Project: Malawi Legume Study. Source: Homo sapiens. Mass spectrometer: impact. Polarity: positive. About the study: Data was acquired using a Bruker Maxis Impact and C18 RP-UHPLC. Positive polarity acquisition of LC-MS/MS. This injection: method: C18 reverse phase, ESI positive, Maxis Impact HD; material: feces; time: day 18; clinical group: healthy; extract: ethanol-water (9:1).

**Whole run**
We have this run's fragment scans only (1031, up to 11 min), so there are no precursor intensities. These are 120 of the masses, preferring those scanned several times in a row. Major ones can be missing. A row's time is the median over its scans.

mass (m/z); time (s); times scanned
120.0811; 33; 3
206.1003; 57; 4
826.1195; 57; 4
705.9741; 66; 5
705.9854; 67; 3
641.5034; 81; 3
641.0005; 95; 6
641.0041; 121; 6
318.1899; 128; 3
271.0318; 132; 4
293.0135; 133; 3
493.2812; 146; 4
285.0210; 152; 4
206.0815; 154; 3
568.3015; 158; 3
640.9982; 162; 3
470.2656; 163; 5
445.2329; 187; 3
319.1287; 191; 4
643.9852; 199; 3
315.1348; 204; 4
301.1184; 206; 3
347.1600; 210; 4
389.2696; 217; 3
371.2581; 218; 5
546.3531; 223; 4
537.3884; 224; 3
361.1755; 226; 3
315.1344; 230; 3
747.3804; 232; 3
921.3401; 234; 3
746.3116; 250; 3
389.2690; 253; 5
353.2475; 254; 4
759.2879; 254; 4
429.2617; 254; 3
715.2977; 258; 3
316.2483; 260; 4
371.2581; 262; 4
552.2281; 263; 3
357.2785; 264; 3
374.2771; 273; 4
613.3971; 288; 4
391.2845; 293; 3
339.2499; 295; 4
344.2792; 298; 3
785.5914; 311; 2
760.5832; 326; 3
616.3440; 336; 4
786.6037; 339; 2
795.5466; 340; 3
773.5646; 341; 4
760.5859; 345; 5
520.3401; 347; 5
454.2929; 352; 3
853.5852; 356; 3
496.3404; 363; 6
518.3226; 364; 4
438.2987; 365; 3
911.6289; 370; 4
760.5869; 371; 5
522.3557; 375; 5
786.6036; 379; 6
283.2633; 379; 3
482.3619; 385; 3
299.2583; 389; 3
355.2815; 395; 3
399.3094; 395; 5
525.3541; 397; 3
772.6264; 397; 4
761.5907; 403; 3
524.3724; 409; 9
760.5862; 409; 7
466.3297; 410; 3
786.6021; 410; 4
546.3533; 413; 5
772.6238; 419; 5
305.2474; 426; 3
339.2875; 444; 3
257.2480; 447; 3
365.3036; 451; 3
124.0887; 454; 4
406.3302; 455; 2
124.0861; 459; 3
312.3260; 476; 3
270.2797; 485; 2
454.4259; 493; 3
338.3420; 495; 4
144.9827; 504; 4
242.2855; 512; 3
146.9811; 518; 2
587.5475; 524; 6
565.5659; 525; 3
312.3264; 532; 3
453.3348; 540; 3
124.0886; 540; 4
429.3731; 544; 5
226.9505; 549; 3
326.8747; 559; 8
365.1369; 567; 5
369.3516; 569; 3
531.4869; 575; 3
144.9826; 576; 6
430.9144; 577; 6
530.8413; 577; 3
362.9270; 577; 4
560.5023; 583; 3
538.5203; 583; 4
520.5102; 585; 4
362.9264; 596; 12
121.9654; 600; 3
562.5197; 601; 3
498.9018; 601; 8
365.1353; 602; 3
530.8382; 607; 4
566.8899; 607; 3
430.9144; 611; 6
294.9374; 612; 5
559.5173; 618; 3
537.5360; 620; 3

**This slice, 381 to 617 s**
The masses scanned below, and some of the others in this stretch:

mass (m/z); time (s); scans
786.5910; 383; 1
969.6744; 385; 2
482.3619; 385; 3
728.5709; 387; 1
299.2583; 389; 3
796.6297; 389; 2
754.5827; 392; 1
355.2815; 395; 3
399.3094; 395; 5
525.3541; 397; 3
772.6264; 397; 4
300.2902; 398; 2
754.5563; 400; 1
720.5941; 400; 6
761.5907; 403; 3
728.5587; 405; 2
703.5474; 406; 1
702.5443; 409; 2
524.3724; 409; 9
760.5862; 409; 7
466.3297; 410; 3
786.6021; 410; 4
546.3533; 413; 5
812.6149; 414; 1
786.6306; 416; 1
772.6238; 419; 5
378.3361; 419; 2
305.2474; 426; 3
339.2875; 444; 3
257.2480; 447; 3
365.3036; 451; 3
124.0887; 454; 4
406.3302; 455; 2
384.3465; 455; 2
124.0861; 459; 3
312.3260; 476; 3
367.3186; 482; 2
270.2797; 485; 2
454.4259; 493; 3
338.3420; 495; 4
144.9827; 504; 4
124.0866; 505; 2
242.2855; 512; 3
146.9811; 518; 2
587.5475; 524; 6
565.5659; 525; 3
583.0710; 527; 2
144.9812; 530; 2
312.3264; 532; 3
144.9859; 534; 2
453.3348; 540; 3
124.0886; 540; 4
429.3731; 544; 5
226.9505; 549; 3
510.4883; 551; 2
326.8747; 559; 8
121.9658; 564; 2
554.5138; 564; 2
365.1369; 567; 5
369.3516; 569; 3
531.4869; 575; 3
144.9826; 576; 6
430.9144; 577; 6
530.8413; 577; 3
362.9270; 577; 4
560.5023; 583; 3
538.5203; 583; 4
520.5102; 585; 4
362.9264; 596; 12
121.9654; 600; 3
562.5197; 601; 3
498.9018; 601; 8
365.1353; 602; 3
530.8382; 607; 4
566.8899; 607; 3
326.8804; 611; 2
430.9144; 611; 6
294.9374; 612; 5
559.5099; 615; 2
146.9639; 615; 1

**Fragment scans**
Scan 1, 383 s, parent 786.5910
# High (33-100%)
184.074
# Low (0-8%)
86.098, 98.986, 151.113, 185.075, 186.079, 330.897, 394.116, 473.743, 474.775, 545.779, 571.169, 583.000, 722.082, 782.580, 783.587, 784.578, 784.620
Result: Ion formula probably C44H83NO8P+. The selected precursor is its M+2 isotope peak.

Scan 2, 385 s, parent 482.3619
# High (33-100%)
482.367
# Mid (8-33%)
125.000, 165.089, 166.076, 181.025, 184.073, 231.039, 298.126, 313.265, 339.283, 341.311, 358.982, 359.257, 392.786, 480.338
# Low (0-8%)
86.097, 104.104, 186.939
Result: By mass alone: 86.097 C5H12N+.

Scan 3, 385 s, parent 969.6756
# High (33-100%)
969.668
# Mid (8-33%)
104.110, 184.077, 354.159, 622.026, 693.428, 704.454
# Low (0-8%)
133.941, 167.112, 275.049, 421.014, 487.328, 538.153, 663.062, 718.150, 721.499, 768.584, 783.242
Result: Composition C48H98NaO17+; not identified further. Another ion of the same compound would help confirm this.

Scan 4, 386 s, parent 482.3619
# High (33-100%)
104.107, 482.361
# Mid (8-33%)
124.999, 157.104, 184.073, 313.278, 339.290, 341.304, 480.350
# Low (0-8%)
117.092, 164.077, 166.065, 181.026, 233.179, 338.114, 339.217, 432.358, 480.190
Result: Probably LPC O-16:0, C24H52NO6P, as [M+H]+. A better scan would help confirm this.
Peak formulas, by exact mass: 482.361: C24H53NO6P+ (precursor); 341.304: C21H41O3+; 339.290: C21H39O3+; 184.073: C5H15NO4P+; 181.026: C5H10O5P+; 124.999: C2H6O4P+; 117.092: C6H13O2+; 104.107: C5H14NO+

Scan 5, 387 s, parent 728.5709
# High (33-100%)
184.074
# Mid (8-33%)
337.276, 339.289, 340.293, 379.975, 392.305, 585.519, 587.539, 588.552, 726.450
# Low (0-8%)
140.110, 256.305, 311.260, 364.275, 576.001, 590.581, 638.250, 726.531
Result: Ion formula probably C40H79N3O6P+.
Peak formulas, by exact mass: 339.289: C21H39O3+; 184.074: C5H15NO4P+

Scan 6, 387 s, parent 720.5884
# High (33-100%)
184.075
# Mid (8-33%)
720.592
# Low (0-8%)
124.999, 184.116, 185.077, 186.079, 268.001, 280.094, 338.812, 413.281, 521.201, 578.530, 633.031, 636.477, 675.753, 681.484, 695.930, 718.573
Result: Level 3: PC O-32:0 | C40H82NO7P | [M+H]+. Only the total of carbons and double bonds is known.
Peak formulas, by exact mass: 720.592: C40H83NO7P+ (precursor); 124.999: C2H6O4P+

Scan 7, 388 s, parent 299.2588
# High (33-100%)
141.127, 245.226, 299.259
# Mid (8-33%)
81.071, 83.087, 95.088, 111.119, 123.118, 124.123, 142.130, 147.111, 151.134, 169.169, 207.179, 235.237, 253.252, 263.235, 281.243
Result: Composition C18H35O3+; not identified further.

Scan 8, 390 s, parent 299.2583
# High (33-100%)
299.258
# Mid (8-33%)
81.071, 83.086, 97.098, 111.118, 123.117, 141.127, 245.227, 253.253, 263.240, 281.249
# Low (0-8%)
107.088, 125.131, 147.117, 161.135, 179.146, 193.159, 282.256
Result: C18H35O3+; most likely C18H34O3 as [M+H]+. No structure assigned.
Ranked candidates for C18H34O3 [M+H]+: 10-Oxooctadecanoic acid, CCCCCCCCC(=O)CCCCCCCCC(=O)O: 0.26; FA 18:1+1O, CCCCCCCCC1OC1CCCCCCCC(=O)O: 0.05; something else: 0.69
Peak formulas, by exact mass: 299.258: C18H35O3+ (precursor); 281.249: C18H33O2+ loss of H2O; 253.253: C17H33O+ loss of CH2O2; 245.227: C18H29+ loss of 3 H2O; 147.117: C11H15+; 141.127: C9H17O+ loss of C9H18O2; 123.117: C9H15+ loss of C9H20O3; 111.118: C8H15+ loss of C10H20O3; 83.086: C6H11+; 81.071: C6H9+

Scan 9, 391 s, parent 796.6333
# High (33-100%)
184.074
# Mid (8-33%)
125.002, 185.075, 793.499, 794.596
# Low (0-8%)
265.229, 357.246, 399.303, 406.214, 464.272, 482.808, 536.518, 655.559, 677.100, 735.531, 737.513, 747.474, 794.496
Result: Tentatively the lipid SM 40:5;O2 (C45H83N2O6P, [M+NH4]+).
Peak formulas, by exact mass: 184.074: C5H15NO4P+

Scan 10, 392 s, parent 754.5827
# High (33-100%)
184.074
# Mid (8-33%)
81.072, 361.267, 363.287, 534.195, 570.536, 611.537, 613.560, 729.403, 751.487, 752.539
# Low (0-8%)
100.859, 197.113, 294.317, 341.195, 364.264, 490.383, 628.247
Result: Losses from the precursor: C2H8NO4P to 613.560.

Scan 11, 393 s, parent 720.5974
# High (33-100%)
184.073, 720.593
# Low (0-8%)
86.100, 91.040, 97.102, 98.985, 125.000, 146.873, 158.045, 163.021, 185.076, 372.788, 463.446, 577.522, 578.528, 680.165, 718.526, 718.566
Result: Probably PC O-32:0, C40H82NO7P, as [M+H]+.
Peak formulas, by exact mass: 720.593: C40H83NO7P+ (precursor); 184.073: C5H15NO4P+

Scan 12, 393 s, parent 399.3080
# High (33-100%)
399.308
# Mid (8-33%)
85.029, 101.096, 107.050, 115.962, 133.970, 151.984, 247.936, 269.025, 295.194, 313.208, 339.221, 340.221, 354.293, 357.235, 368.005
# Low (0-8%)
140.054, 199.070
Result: Ion formula probably C21H44NaO5+. Another ion of the same compound would help confirm this.

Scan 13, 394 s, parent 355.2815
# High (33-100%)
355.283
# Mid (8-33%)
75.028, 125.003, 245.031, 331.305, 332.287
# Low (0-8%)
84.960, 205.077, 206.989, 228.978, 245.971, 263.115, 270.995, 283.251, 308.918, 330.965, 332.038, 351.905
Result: Ion formula probably C21H39O4+. A better scan would help confirm this.

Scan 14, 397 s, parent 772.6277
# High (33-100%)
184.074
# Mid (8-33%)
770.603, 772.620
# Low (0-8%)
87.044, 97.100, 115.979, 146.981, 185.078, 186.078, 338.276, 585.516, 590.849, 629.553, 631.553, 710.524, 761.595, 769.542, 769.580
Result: C44H87NO7P+; most likely C44H86NO7P as [M+H]+. No structure assigned. Likely class: Glycerophospholipids.
Peak formulas, by exact mass: 772.620: C44H87NO7P+ (precursor); 184.074: C5H15NO4P+

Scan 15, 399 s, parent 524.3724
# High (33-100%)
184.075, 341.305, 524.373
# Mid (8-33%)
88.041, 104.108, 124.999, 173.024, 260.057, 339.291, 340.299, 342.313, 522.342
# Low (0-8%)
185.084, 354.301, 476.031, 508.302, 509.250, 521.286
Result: Level 3: LPC 18:0 | C26H54NO7P | [M+H]+. The spectrum gives chain length, not branching or attachment site.
Peak formulas, by exact mass: 524.373: C26H55NO7P+ (precursor); 354.301: C21H40NO3+; 341.305: C21H41O3+ loss of C5H14NO4P; 340.299: C24H38N+; 339.291: C21H39O3+; 124.999: C2H6O4P+; 104.108: C5H14NO+; 88.041: C3H6NO2+

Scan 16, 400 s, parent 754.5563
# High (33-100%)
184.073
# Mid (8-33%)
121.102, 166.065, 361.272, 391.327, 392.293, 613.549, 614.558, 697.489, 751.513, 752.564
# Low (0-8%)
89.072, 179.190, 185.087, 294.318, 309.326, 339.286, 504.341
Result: By mass alone: 121.102 C9H13+, 89.072 C3H9N2O+.

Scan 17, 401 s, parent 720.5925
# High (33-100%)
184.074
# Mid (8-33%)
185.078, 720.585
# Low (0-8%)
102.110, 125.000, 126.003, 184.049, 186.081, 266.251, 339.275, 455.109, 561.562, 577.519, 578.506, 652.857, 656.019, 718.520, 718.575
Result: [M+H]+ of PC O-32:0, C40H82NO7P (rule-based lipid annotation).
Peak formulas, by exact mass: 720.585: C40H83NO7P+ (precursor); 184.074: C5H15NO4P+

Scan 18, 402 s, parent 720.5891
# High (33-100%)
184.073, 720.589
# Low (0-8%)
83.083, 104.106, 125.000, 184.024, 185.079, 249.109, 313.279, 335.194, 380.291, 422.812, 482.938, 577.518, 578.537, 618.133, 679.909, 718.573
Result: Level 3: PC O-32:0 | C40H82NO7P | [M+H]+. Sum composition; the individual chains are not resolved.
Peak formulas, by exact mass: 720.589: C40H83NO7P+ (precursor); 184.073: C5H15NO4P+

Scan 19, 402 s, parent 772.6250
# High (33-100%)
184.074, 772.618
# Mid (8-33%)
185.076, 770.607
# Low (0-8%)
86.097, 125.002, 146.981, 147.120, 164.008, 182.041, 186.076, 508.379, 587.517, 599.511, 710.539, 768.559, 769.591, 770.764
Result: C44H87NO7P+; most likely C44H86NO7P as [M+H]+. No structure assigned. Likely class: Glycerophospholipids.
Peak formulas, by exact mass: 772.618: C44H87NO7P+ (precursor); 184.074: C5H15NO4P+

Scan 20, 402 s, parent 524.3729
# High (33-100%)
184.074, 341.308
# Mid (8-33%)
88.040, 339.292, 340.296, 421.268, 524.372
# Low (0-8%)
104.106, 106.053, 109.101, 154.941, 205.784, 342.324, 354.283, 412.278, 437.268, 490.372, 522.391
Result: LPC 18:0, C26H54NO7P, [M+H]+; lysophosphatidylcholine by its class-specific fragments.
Peak formulas, by exact mass: 524.372: C26H55NO7P+ (precursor); 437.268: C21H42O7P+ loss of C5H13N; 421.268: C21H42O6P+ loss of C5H13NO; 184.074: C5H15NO4P+; 109.101: C8H13+; 104.106: C5H14NO+; 88.040: C3H6NO2+

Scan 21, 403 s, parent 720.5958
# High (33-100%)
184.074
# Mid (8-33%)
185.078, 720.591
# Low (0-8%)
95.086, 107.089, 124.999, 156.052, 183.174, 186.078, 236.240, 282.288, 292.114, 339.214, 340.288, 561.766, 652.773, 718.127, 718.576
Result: Lipid PC O-32:0 (C40H82NO7P, [M+H]+); chains and positions are not fixed.
Peak formulas, by exact mass: 720.591: C40H83NO7P+ (precursor); 184.074: C5H15NO4P+; 124.999: C2H6O4P+

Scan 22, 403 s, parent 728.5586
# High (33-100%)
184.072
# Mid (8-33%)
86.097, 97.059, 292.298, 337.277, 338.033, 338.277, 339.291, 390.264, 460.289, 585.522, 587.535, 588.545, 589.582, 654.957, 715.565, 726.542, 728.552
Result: Ion formula probably C41H79NO7P+. Likely class: Glycerophospholipids.
Peak formulas, by exact mass: 728.552: C41H79NO7P+ (precursor); 588.545: C35H75NO3P+ loss of C6H4O4; 585.522: C39H69O3+; 390.264: C23H36NO4+; 339.291: C21H39O3+; 292.298: C20H38N+; 184.072: C5H15NO4P+; 86.097: C5H12N+

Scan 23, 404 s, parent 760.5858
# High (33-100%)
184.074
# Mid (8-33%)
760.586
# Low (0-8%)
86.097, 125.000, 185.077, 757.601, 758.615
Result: PC 34:1, C42H82NO8P, [M+H]+; phosphatidylcholine by its class-specific fragments.
Peak formulas, by exact mass: 760.586: C42H83NO8P+ (precursor); 184.074: C5H15NO4P+; 125.000: C2H6O4P+

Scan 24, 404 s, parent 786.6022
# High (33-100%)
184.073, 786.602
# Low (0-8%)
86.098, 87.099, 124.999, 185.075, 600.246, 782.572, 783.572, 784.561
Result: Level 3: PC 36:2 | C44H84NO8P | [M+H]+. Sum composition; the individual chains are not resolved.
Peak formulas, by exact mass: 786.602: C44H85NO8P+ (precursor); 184.073: C5H15NO4P+

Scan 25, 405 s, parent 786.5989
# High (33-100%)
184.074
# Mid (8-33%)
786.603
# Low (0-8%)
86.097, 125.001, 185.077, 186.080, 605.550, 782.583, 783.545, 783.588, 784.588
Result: Lipid: PC 36:2 (C44H84NO8P, [M+H]+).
Peak formulas, by exact mass: 786.603: C44H85NO8P+ (precursor); 184.074: C5H15NO4P+

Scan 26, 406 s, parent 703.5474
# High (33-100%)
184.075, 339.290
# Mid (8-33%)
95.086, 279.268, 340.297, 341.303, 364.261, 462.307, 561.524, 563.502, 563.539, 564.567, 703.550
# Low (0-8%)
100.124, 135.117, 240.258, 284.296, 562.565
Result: Ion formula probably C39H77NO7P+. The selected precursor is its M+1 isotope peak.

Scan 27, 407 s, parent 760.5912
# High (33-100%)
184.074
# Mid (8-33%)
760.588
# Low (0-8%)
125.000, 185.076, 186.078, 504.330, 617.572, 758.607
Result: C42H83NO8P+; most likely C42H82NO8P as [M+H]+. No structure assigned. Likely class: Glycerophospholipids.
Peak formulas, by exact mass: 760.588: C42H83NO8P+ (precursor); 184.074: C5H15NO4P+; 125.000: C2H6O4P+

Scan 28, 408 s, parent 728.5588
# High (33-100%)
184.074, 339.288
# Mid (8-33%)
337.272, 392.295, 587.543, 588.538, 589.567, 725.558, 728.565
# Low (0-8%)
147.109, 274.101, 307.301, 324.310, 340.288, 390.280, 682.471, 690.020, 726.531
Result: Ion formula probably C41H79NO7P+. Likely class: Glycerophospholipids.
Peak formulas, by exact mass: 728.565: C41H79NO7P+ (precursor); 588.538: C38H70NO3+ loss of C3H9O4P; 587.543: C39H71O3+ loss of C2H8NO4P; 390.280: C27H36NO+; 340.288: C20H38NO3+; 339.288: C21H39O3+; 337.272: C21H37O3+; 307.301: C21H39O+; 184.074: C5H15NO4P+

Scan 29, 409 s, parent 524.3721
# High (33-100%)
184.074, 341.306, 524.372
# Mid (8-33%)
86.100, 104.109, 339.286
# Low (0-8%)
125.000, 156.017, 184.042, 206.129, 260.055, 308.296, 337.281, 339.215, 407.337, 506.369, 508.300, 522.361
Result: Composition C26H55NO7P+; not identified further. Likely class: Glycerophospholipids.
Peak formulas, by exact mass: 524.372: C26H55NO7P+ (precursor); 341.306: C21H41O3+ loss of C5H14NO4P; 308.296: C20H38NO+; 125.000: C2H6O4P+

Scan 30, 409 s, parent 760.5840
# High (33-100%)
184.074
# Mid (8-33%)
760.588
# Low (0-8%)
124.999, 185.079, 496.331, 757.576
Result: [M+H]+ of PC 34:1, C42H82NO8P (rule-based lipid annotation). Sum composition; the individual chains are not resolved.
Peak formulas, by exact mass: 760.588: C42H83NO8P+ (precursor); 184.074: C5H15NO4P+; 124.999: C2H6O4P+

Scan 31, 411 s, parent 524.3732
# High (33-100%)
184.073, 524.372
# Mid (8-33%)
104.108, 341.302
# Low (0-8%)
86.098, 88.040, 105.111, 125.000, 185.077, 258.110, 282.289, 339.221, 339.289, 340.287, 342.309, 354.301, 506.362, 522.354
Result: Fragments are those of a lysophosphatidylcholine. Mass fits LPC 18:0, C26H54NO7P, as [M+H]+. The spectrum gives chain length, not branching or attachment site.
Peak formulas, by exact mass: 524.372: C26H55NO7P+ (precursor); 506.362: C26H53NO6P+ loss of H2O; 354.301: C21H40NO3+; 339.289: C21H39O3+; 258.110: C8H21NO6P+; 184.073: C5H15NO4P+; 125.000: C2H6O4P+; 104.108: C5H14NO+

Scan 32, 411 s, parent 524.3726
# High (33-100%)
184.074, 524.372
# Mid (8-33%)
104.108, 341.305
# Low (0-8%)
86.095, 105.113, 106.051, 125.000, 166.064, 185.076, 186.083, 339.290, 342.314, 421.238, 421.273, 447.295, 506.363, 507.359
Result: LPC 18:0, C26H54NO7P, [M+H]+; lysophosphatidylcholine by its class-specific fragments. The spectrum gives chain length, not branching or attachment site.
Peak formulas, by exact mass: 524.372: C26H55NO7P+ (precursor); 506.363: C26H53NO6P+ loss of H2O; 341.305: C21H41O3+ loss of C5H14NO4P; 339.290: C21H39O3+; 184.074: C5H15NO4P+; 125.000: C2H6O4P+; 104.108: C5H14NO+

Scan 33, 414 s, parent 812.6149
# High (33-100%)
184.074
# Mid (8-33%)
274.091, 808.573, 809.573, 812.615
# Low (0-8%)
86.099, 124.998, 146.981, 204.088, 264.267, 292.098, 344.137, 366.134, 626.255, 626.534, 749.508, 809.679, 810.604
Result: Probably PC 38:3, C46H86NO8P, as [M+H]+.
Peak formulas, by exact mass: 812.615: C46H87NO8P+ (precursor); 204.088: C8H14NO5+; 184.074: C5H15NO4P+

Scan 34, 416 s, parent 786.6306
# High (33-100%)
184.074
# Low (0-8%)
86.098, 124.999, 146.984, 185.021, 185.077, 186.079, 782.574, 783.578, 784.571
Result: C45H89NO7P+; most likely C45H88NO7P as [M+H]+. No structure assigned. Likely class: Glycerophospholipids.
Peak formulas, by exact mass: 184.074: C5H15NO4P+

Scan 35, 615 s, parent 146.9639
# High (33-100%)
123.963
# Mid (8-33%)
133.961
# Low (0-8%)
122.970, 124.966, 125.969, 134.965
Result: Likely inorganic or metal-containing ion.

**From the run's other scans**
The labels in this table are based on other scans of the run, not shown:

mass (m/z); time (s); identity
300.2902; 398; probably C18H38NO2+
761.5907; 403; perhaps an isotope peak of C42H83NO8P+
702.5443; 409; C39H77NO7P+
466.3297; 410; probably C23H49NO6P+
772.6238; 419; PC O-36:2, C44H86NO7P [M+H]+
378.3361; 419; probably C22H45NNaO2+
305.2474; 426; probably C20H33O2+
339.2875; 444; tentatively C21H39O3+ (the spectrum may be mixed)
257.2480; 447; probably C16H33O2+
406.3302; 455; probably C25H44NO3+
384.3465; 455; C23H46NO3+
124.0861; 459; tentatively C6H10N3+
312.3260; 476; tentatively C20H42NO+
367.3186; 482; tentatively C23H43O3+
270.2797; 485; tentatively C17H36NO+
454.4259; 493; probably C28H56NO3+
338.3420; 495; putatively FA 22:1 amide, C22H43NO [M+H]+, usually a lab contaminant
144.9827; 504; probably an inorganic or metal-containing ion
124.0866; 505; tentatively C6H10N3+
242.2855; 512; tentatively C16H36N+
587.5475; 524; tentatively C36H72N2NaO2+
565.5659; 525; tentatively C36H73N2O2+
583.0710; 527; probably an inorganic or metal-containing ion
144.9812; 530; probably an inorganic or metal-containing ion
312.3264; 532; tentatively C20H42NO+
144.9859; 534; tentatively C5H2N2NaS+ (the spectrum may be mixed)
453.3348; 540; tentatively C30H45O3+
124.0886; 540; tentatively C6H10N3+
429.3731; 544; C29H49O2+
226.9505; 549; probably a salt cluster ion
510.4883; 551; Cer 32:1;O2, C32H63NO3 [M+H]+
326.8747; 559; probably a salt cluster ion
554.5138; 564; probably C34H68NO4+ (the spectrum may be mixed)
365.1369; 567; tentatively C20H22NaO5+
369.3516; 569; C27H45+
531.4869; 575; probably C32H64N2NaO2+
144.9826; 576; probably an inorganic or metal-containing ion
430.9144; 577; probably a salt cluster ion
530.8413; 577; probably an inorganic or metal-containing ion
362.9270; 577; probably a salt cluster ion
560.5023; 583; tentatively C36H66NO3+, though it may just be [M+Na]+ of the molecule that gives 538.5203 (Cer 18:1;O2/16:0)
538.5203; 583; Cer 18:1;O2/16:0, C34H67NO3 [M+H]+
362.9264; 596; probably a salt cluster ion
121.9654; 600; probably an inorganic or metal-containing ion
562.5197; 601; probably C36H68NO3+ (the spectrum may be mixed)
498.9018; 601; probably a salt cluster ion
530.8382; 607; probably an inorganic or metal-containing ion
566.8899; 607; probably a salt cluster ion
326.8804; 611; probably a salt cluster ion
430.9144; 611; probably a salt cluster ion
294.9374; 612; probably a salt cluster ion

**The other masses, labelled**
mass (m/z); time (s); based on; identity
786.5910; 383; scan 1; perhaps an isotope peak of C44H83NO8P+
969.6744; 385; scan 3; probably C48H98NaO17+
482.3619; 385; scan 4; likely LPC O-16:0, C24H52NO6P [M+H]+
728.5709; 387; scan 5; tentatively C40H79N3O6P+
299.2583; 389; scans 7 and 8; probably C18H34O3 [M+H]+
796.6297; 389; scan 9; tentatively SM 40:5;O2, C45H83N2O6P [M+NH4]+
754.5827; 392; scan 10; unknown
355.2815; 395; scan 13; tentatively C21H39O4+
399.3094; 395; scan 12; tentatively C21H44NaO5+
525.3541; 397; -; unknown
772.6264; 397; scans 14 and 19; probably C44H86NO7P [M+H]+
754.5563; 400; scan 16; unknown
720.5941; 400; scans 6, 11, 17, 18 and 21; PC O-32:0, C40H82NO7P [M+H]+
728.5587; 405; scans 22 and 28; tentatively C41H79NO7P+
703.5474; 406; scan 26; perhaps an isotope peak of C39H77NO7P+
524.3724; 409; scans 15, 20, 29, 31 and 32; LPC 18:0, C26H54NO7P [M+H]+
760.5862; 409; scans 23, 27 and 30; PC 34:1, C42H82NO8P [M+H]+
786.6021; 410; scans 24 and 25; PC 36:2, C44H84NO8P [M+H]+
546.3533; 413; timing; probably [M+Na]+ of the molecule that gives 524.3724 (LPC 18:0)
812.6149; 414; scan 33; likely PC 38:3, C46H86NO8P [M+H]+
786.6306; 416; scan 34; probably C45H88NO7P [M+H]+
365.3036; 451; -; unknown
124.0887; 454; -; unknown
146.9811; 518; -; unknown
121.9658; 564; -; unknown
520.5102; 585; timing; probably [M+H-H2O]+ of the molecule that gives 538.5203 (Cer 18:1;O2/16:0)
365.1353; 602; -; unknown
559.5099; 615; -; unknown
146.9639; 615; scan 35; probably an inorganic or metal-containing ion

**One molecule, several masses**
- At 409 s, 2 masses probably come from one molecule, LPC 18:0 (C26H54NO7P): 524.3724 [M+H]+ and 546.3533 [M+Na]+.
- At 583 s, 2 masses probably come from one molecule, Cer 18:1;O2/16:0 (C34H67NO3): 538.5203 [M+H]+ and 520.5102 [M+H-H2O]+.